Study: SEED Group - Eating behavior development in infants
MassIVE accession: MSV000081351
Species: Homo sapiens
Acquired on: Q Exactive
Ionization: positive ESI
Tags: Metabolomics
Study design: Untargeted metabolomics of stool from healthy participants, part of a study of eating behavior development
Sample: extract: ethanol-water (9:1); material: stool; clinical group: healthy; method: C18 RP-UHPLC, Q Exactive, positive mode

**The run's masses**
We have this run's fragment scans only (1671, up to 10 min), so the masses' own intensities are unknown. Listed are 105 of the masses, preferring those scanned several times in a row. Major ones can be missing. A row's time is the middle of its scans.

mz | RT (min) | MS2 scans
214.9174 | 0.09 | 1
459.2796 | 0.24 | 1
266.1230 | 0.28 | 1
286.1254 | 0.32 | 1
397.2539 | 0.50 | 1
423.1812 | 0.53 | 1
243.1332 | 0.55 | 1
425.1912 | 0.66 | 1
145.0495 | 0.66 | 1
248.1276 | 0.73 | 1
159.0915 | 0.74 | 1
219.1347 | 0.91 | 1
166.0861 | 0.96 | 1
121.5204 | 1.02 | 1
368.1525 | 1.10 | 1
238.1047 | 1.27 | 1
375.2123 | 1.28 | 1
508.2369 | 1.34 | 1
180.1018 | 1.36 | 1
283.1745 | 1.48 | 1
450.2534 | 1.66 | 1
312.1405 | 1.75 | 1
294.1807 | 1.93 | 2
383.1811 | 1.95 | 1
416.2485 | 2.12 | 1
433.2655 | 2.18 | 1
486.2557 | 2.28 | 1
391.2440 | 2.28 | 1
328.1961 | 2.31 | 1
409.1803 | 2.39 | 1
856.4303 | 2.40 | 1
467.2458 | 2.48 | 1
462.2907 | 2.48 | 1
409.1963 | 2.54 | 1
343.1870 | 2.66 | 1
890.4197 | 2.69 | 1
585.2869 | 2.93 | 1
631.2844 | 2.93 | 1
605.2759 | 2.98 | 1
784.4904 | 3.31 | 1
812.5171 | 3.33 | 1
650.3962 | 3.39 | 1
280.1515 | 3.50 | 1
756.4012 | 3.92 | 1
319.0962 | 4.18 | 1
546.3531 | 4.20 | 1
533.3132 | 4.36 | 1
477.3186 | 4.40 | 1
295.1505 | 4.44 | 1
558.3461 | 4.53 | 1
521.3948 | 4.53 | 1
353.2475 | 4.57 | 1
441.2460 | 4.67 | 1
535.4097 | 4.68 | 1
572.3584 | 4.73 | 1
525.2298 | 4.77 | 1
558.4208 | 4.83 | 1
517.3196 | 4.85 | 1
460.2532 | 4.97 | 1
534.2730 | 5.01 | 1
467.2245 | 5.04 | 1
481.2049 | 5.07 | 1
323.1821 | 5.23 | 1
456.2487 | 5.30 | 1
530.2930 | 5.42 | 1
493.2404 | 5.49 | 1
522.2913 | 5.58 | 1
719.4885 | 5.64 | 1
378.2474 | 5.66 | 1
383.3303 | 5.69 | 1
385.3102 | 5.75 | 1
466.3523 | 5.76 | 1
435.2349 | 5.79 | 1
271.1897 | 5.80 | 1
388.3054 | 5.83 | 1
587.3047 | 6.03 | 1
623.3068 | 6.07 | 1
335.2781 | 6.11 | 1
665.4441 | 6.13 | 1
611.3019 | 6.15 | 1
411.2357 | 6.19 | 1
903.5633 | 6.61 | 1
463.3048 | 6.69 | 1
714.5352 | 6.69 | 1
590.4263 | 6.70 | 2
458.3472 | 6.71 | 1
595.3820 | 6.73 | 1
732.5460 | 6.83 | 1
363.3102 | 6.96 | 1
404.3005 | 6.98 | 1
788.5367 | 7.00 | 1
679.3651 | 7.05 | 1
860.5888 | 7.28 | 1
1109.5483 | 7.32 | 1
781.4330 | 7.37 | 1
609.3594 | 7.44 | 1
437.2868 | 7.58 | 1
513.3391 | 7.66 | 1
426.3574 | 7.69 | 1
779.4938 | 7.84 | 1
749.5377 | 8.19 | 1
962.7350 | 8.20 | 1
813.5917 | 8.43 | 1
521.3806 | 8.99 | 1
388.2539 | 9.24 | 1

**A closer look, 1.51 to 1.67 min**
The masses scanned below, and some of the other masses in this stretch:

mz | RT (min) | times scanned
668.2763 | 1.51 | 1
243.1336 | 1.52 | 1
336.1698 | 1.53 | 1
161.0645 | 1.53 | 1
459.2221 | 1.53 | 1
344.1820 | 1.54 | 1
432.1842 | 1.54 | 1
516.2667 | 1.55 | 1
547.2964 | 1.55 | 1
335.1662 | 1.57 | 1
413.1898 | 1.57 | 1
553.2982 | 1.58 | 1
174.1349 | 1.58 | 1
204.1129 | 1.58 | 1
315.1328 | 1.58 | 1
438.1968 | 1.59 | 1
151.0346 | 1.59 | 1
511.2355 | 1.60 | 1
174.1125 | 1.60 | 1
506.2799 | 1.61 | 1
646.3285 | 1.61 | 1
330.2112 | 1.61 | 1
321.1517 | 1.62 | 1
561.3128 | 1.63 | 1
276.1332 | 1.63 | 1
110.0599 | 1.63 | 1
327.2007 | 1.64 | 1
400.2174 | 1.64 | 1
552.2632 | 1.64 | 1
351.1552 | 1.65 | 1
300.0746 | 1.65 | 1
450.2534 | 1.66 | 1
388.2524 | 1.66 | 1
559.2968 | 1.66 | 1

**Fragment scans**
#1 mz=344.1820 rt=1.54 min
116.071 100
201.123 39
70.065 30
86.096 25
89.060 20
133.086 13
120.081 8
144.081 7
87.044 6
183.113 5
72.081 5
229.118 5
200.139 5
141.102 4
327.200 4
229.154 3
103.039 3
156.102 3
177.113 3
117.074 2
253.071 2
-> [M+H]+ of C15H25N3O6; a weak lead is Asp-Ile-Pro, CCC(C)C(NC(=O)C(N)CC(=O)O)C(=O)N1CCCC1C(=O)O or something close to it. (p = 0.52). Likely class: Carboxylic acids and derivatives.
Peak formulas, by exact mass: 229.118 = C10H17N2O4+ (C5H9NO2 lost); 201.123 = C9H17N2O3+ (C6H9NO3 lost); 200.139 = C9H18N3O2+ (C6H8O4 lost); 183.113 = C9H15N2O2+ (C6H11NO4 lost); 144.081 = C10H10N+; 120.081 = C8H10N+; 116.071 = C5H10NO2+; 89.060 = C4H9O2+; 87.044 = C4H7O2+; 86.096 = C5H12N+; 72.081 = C4H10N+; 70.065 = C4H8N+
Candidates for C15H25N3O6 [M+H]+, with the chance of each: 45% Asp-Ile-Pro, CCC(C)C(NC(=O)C(N)CC(=O)O)C(=O)N1CCCC1C(=O)O; 5% Asp-Leu-Pro, CC(C)CC(NC(=O)C(N)CC(=O)O)C(=O)N1CCCC1C(=O)O; 50% not listed

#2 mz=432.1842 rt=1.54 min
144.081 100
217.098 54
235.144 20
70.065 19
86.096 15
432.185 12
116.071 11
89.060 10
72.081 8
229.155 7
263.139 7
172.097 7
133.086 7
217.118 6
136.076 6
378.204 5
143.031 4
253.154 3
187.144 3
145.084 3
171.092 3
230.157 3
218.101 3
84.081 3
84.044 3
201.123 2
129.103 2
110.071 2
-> Low-mass fragments fit 172.097 C8H14NO3+, 144.081 C10H10N+, 136.076 C8H10NO+, 116.071 C5H10NO2+, 89.060 C4H9O2+, 86.096 C5H12N+, 72.081 C4H10N+, 70.065 C4H8N+. Commonly read as 70.065 (proline immonium), though other structures fit. Formula: undetermined. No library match.

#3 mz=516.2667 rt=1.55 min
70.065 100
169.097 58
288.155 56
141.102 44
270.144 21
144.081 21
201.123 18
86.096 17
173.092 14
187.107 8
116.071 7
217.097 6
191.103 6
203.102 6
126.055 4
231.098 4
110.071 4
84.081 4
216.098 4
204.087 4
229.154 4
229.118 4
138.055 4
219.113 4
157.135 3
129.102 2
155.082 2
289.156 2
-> Likely formula C22H37N5O9 ([M+H]+, ion C22H38N5O9+). (p = 0.98). Likely class: Polypeptides.
Peak formulas, by exact mass: 288.155 = C12H22N3O5+; 270.144 = C12H20N3O4+; 231.098 = C9H15N2O5+; 217.097 = C12H13N2O2+; 216.098 = C8H14N3O4+; 204.087 = C8H14NO5+; 203.102 = C8H15N2O4+; 201.123 = C9H17N2O3+; 191.103 = C7H15N2O4+; 187.107 = C8H15N2O3+; 173.092 = C7H13N2O3+; 169.097 = C8H13N2O2+; 144.081 = C10H10N+; 141.102 = C7H13N2O+; 126.055 = C6H8NO2+; 116.071 = C5H10NO2+; 110.071 = C5H8N3+; 86.096 = C5H12N+; 84.081 = C5H10N+; 70.065 = C4H8N+
Candidates for C22H37N5O9 [M+H]+, with the chance of each: 6% CC(C)CC(NC(=O)C(N)CC(=O)O)C(=O)N1CCCC1C(=O)NC(C)C(=O)NC(C(=O)O)C(C)O (in silico); 5% CCC(C)C(NC(=O)C(N)CC(=O)O)C(=O)N1CCCC1C(=O)NC(C)C(=O)NC(C(=O)O)C(C)O (in silico); 89% not listed

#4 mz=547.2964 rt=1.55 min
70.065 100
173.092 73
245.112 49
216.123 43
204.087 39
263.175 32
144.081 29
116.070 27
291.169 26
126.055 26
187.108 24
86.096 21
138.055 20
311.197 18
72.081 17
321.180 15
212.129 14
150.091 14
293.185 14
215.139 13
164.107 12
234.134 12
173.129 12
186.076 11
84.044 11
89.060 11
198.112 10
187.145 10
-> Low-mass fragments fit 173.129 C8H17N2O2+, 173.092 C7H13N2O3+, 164.107 C10H14NO+, 150.091 C9H12NO+, 144.081 C10H10N+, 138.055 C7H8NO2+, 126.055 C6H8NO2+, 116.070 C5H10NO2+, 89.060 C4H9O2+, 86.096 C5H12N+, 84.044 C4H6NO+, 72.081 C4H10N+, 70.065 C4H8N+. Commonly read as 86.096 (leucine or isoleucine immonium), 70.065 (proline immonium), though other structures fit. Tentative formulas, best first: C24H43N4O10+, score 0.14. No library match.

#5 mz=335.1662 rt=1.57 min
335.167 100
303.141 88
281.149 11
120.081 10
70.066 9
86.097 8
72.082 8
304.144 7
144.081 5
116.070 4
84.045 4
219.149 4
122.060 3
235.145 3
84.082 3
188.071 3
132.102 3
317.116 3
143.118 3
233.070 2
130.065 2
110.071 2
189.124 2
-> Neutral losses: CH4O to 303.141. Low-mass fragments fit 120.081 C8H10N+, 86.097 C5H12N+. Formula: undetermined. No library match.

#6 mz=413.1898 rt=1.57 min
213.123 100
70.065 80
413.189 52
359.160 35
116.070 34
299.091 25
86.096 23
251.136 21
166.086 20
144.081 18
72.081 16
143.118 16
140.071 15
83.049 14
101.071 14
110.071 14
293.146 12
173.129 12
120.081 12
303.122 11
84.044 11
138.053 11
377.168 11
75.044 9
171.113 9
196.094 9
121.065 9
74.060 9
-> Likely formula C17H30N2O8 ([M+Na]+, ion C17H30N2NaO8+). Another ion of the same compound would help confirm this. (p = 0.76).
Peak formulas, by exact mass: 413.189 = precursor; 293.146 = C13H22N2NaO4+ (C4H8O4 lost); 251.136 = C11H20N2NaO3+ (C6H10O5 lost); 213.123 = C10H17N2O3+; 196.094 = C8H15NNaO3+; 173.129 = C8H17N2O2+; 171.113 = C8H15N2O2+; 166.086 = C9H12NO2+; 144.081 = C10H10N+; 143.118 = C7H15N2O+; 140.071 = C7H10NO2+; 138.053 = C5H9NNaO2+; 121.065 = C8H9O+; 120.081 = C8H10N+; 116.070 = C5H10NO2+; 101.071 = C4H9N2O+; 86.096 = C5H12N+; 84.044 = C4H6NO+; 83.049 = C5H7O+; 75.044 = C3H7O2+; 74.060 = C3H8NO+; 72.081 = C4H10N+; 70.065 = C4H8N+

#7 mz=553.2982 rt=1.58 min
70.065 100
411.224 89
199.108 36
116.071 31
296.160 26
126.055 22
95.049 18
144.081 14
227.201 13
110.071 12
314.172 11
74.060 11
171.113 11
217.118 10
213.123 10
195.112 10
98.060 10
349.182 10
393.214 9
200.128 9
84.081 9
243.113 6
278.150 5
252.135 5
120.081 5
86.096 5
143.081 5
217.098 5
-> Best ion formula, uncertain: C25H41N6O8+. (p = 0.51).
Peak formulas, by exact mass: 411.224 = C19H31N4O6+ (C6H10N2O2 lost); 393.214 = C19H29N4O5+ (C6H12N2O3 lost); 349.182 = C12H25N6O6+; 314.172 = C14H24N3O5+; 296.160 = C14H22N3O4+; 278.150 = C14H20N3O3+; 252.135 = C12H18N3O3+; 243.113 = C14H15N2O2+; 227.201 = C14H27O2+; 217.118 = C9H17N2O4+; 217.098 = C12H13N2O2+; 213.123 = C10H17N2O3+; 200.128 = C10H18NO3+; 199.108 = C9H15N2O3+; 195.112 = C10H15N2O2+; 171.113 = C8H15N2O2+; 144.081 = C10H10N+; 143.081 = C6H11N2O2+; 126.055 = C6H8NO2+; 120.081 = C8H10N+; 116.071 = C5H10NO2+; 110.071 = C5H8N3+; 98.060 = C5H8NO+; 95.049 = C6H7O+; 86.096 = C5H12N+; 84.081 = C5H10N+; 74.060 = C3H8NO+; 70.065 = C4H8N+

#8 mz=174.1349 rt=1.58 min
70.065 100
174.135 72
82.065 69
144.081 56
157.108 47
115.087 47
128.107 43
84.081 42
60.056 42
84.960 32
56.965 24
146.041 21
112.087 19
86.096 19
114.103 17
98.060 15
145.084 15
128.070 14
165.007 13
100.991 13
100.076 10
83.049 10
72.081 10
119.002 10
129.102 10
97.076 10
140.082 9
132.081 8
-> Likely formula C6H15N5O ([M+H]+, ion C6H16N5O+). (p = 0.77).
Peak formulas, by exact mass: 174.135 = precursor; 157.108 = C6H13N4O+ (NH3 lost); 115.087 = C5H11N2O+ (CH5N3 lost); 114.103 = C5H12N3+ (CH4N2O lost); 112.087 = C5H10N3+ (CH6N2O lost); 97.076 = C5H9N2+ (CH7N3O lost); 72.081 = C4H10N+ (C2H6N4O lost); 70.065 = C4H8N+ (C2H8N4O lost)
Candidates for C6H15N5O [M+H]+, with the chance of each: 38% 2-amino-5-carbamimidamidopentanimidic acid, N=C(N)NCCCC(N)C(N)=O; 9% 2-amino-5-(hydrazinylmethylideneamino)pentanamide, NNC=NCCCC(N)C(N)=O; 3% 2-amino-6-(aminodiazenyl)hexanamide, NN=NCCCCC(N)C(N)=O; 50% not listed

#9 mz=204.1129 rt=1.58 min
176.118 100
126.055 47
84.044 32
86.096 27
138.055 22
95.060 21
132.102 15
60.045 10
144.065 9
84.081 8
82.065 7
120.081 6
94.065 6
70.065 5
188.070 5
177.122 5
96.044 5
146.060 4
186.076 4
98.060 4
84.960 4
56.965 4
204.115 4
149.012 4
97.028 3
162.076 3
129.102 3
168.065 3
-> Likely formula C11H13N3O ([M+H]+, ion C11H14N3O+). (p = 0.81).
Peak formulas, by exact mass: 204.115 = precursor; 176.118 = C10H14N3+ (CO lost); 146.060 = C9H8NO+ (C2H6N2 lost); 120.081 = C8H10N+ (C3H4N2O lost); 98.060 = C5H8NO+ (C6H6N2 lost); 96.044 = C5H6NO+ (C6H8N2 lost); 95.060 = C5H7N2+ (C6H7NO lost); 94.065 = C6H8N+ (C5H6N2O lost); 84.081 = C5H10N+ (C6H4N2O lost); 84.044 = C4H6NO+ (C7H8N2 lost); 82.065 = C5H8N+ (C6H6N2O lost); 70.065 = C4H8N+ (C7H6N2O lost); 60.045 = C2H6NO+ (C9H8N2 lost)

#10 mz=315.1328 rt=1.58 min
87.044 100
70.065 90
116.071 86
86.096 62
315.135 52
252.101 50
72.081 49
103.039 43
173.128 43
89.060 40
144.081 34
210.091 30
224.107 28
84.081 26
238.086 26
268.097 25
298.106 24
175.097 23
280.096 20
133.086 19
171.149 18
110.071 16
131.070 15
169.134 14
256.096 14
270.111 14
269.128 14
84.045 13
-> Reads as metal adduct ion. (p = 0.50)

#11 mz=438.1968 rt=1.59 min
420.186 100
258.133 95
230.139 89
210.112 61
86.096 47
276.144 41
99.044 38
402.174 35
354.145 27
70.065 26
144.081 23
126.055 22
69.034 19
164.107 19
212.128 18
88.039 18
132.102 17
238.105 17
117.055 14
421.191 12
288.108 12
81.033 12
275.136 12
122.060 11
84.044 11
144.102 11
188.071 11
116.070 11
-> Ion formula C18H32NO11+; adduct and structure open. (p = 0.99).
Peak formulas, by exact mass: 420.186 = C18H30NO10+ (H2O lost); 402.174 = C18H28NO9+ (2 H2O lost); 288.108 = C12H18NO7+ (C6H14O4 lost); 276.144 = C12H22NO6+ (C6H10O5 lost); 258.133 = C12H20NO5+ (C6H12O6 lost); 230.139 = C11H20NO4+; 212.128 = C11H18NO3+; 210.112 = C11H16NO3+; 188.071 = C11H10NO2+; 164.107 = C10H14NO+; 144.102 = C7H14NO2+; 144.081 = C10H10N+; 132.102 = C6H14NO2+; 126.055 = C6H8NO2+; 122.060 = C7H8NO+; 117.055 = C5H9O3+; 116.070 = C5H10NO2+; 99.044 = C5H7O2+; 88.039 = C3H6NO2+; 86.096 = C5H12N+; 84.044 = C4H6NO+; 81.033 = C5H5O+; 70.065 = C4H8N+; 69.034 = C4H5O+

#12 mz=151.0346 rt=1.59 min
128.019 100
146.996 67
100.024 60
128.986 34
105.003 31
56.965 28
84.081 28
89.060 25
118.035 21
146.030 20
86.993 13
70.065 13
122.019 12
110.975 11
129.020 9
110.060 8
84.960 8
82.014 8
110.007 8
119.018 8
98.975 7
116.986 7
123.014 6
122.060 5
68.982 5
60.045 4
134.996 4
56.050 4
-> Reads as magnesium adduct ion (MgC5H7N2O2+). A better scan would help confirm this. (p = 0.75)

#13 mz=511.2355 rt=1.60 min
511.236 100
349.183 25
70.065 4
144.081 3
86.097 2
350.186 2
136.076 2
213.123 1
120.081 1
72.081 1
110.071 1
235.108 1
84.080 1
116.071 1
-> Neutral losses: C6H10O5 to 349.183. Low-mass fragments fit 144.081 C10H10N+, 136.076 C8H10NO+, 86.097 C5H12N+, 70.065 C4H8N+. Formula: undetermined. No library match.

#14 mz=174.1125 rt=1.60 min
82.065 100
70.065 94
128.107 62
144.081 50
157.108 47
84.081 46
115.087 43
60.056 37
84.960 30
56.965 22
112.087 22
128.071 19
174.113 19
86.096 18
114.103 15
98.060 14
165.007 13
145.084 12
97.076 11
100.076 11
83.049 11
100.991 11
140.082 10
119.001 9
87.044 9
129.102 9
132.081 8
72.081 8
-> Likely formula C8H15NO3 ([M+H]+, ion C8H16NO3+). (p = 0.93).
Peak formulas, by exact mass: 174.113 = precursor; 128.107 = C7H14NO+ (CH2O2 lost); 128.071 = C6H10NO2+ (C2H6O lost); 100.076 = C5H10NO+ (C3H6O2 lost); 98.060 = C5H8NO+ (C3H8O2 lost); 87.044 = C4H7O2+ (C4H9NO lost); 86.096 = C5H12N+ (C3H4O3 lost); 84.081 = C5H10N+ (C3H6O3 lost); 83.049 = C5H7O+ (C3H9NO2 lost); 82.065 = C5H8N+ (C3H8O3 lost); 72.081 = C4H10N+ (C4H6O3 lost); 70.065 = C4H8N+ (C4H8O3 lost)

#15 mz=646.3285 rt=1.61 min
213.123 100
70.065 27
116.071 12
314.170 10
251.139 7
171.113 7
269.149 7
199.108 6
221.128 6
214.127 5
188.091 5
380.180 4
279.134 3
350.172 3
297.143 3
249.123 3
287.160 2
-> Low-mass fragments fit 171.113 C8H15N2O2+, 116.071 C5H10NO2+, 70.065 C4H8N+. Commonly read as 70.065 (proline immonium), though other structures fit. Formula: undetermined. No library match.

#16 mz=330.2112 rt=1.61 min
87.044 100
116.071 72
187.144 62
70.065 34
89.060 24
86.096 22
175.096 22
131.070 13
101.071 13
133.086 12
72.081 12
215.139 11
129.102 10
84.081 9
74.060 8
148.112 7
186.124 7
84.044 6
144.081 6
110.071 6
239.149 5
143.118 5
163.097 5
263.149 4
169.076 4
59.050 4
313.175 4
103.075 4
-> Best ion formula, uncertain: C13H32NO8+. A better scan would help confirm this. (p = 0.80).
Peak formulas, by exact mass: 263.149 = C12H23O6+; 239.149 = C10H23O6+ (C3H9NO2 lost); 175.096 = C8H15O4+; 163.097 = C7H15O4+; 131.070 = C6H11O3+; 89.060 = C4H9O2+; 87.044 = C4H7O2+

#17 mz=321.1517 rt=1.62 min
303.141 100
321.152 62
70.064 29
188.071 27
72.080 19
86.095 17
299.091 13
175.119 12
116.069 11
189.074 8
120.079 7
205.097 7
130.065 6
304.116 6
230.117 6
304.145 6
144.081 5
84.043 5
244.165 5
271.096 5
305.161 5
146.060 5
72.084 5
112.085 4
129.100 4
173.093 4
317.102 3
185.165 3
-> Neutral losses: H2O to 303.141. Formula: undetermined. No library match.

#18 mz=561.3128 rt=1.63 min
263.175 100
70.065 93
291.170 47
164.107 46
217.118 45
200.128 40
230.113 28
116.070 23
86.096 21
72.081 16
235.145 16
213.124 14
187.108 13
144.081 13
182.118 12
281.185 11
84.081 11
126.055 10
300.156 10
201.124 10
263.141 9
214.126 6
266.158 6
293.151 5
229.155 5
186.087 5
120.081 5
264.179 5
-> Low-mass fragments fit 164.107 C10H14NO+, 144.081 C10H10N+, 126.055 C6H8NO2+, 116.070 C5H10NO2+, 86.096 C5H12N+, 84.081 C5H10N+, 72.081 C4H10N+, 70.065 C4H8N+. Commonly read as 86.096 (leucine or isoleucine immonium), 70.065 (proline immonium), though other structures fit. Tentative formulas, best first: C25H45N4O10+, score 0.17. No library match.

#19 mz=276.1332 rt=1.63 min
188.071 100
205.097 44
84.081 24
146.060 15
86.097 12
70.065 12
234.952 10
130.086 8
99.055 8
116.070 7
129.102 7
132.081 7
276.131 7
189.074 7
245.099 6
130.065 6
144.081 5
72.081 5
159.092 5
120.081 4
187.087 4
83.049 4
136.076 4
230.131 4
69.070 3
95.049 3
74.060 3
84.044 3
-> [M+H]+ of C14H17N3O3; probably Alanyl-tryptophan, CC(N)C(=O)NC(Cc1c[nH]c2ccccc12)C(=O)O or a near isomer. (p = 0.70). Likely class: Carboxylic acids and derivatives.
Peak formulas, by exact mass: 276.131 = precursor; 205.097 = C11H13N2O2+ (C3H5NO lost); 188.071 = C11H10NO2+ (C3H8N2O lost); 187.087 = C11H11N2O+ (C3H7NO2 lost); 159.092 = C10H11N2+ (C4H7NO3 lost); 146.060 = C9H8NO+ (C5H10N2O2 lost); 144.081 = C10H10N+ (C4H8N2O3 lost); 132.081 = C9H10N+ (C5H8N2O3 lost); 130.086 = C6H12NO2+ (C8H6N2O lost); 130.065 = C9H8N+ (C5H10N2O3 lost); 129.102 = C6H13N2O+ (C8H5NO2 lost); 120.081 = C8H10N+ (C6H8N2O3 lost); 116.070 = C5H10NO2+ (C9H8N2O lost); 99.055 = C4H7N2O+ (C10H11NO2 lost); 86.097 = C5H12N+ (C9H6N2O3 lost); 84.081 = C5H10N+ (C9H8N2O3 lost); 72.081 = C4H10N+; 70.065 = C4H8N+

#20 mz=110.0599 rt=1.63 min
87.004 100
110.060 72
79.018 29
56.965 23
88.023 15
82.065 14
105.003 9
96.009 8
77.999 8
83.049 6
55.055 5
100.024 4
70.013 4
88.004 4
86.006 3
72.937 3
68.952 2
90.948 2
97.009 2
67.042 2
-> Ion formula C6H8NO+; adduct and structure open. May be an in-source fragment. Much of the strong signal is not assigned to this ion.

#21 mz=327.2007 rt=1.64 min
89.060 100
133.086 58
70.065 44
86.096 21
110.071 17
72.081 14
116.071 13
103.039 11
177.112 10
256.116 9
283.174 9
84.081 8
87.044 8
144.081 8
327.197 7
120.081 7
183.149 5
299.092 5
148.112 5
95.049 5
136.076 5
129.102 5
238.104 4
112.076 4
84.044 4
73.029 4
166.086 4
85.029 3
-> Low-mass fragments fit 120.081 C8H10N+, 116.071 C5H10NO2+, 110.071 C5H8N3+, 103.039 C4H7O3+, 89.060 C4H9O2+, 87.044 C4H7O2+, 86.096 C5H12N+, 84.081 C5H10N+, 72.081 C4H10N+, 70.065 C4H8N+. Commonly read as 110.071 (histidine immonium), 89.060 (polyethylene glycol unit), 86.096 (leucine or isoleucine immonium), though other structures fit. Formula: undetermined. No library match.

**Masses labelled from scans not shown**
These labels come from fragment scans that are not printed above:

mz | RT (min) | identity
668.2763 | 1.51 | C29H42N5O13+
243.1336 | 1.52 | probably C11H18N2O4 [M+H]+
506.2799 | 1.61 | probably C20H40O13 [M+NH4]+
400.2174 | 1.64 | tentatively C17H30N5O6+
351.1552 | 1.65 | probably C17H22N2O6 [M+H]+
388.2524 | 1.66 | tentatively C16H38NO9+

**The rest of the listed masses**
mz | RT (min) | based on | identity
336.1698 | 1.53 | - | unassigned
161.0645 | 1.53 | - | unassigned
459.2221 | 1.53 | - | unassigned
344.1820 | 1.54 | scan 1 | tentatively Asp-Ile-Pro or an isomer, C15H25N3O6 [M+H]+
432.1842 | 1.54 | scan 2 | unassigned
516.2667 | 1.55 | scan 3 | probably C22H37N5O9 [M+H]+
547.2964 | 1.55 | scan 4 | unassigned
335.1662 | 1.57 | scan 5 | unassigned
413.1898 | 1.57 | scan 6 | probably C17H30N2O8 [M+Na]+
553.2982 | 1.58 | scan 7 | tentatively C25H41N6O8+
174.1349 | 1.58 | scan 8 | probably C6H15N5O [M+H]+
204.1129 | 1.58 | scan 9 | probably C11H13N3O [M+H]+
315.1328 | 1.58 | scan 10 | probably a metal adduct ion
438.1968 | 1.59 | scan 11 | C18H32NO11+
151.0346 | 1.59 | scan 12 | probably a magnesium adduct ion
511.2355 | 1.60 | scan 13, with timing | probably [M+Na]+ of the molecule that gives 506.2799 (C20H40O13)
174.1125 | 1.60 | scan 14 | probably C8H15NO3 [M+H]+
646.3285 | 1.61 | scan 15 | unassigned
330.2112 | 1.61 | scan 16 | tentatively C13H32NO8+
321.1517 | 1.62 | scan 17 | unassigned
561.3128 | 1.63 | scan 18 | unassigned
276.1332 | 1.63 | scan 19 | likely Alanyl-tryptophan or an isomer, C14H17N3O3 [M+H]+
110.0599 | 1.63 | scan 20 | probably C6H8NO+ (the spectrum may be mixed)
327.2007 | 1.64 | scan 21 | unassigned
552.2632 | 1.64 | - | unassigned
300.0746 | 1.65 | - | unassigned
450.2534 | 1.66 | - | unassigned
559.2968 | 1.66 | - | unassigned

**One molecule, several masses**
- At 1.61 min, 2 masses probably come from one molecule, C20H40O13: 506.2799 [M+NH4]+ and 511.2355 [M+Na]+.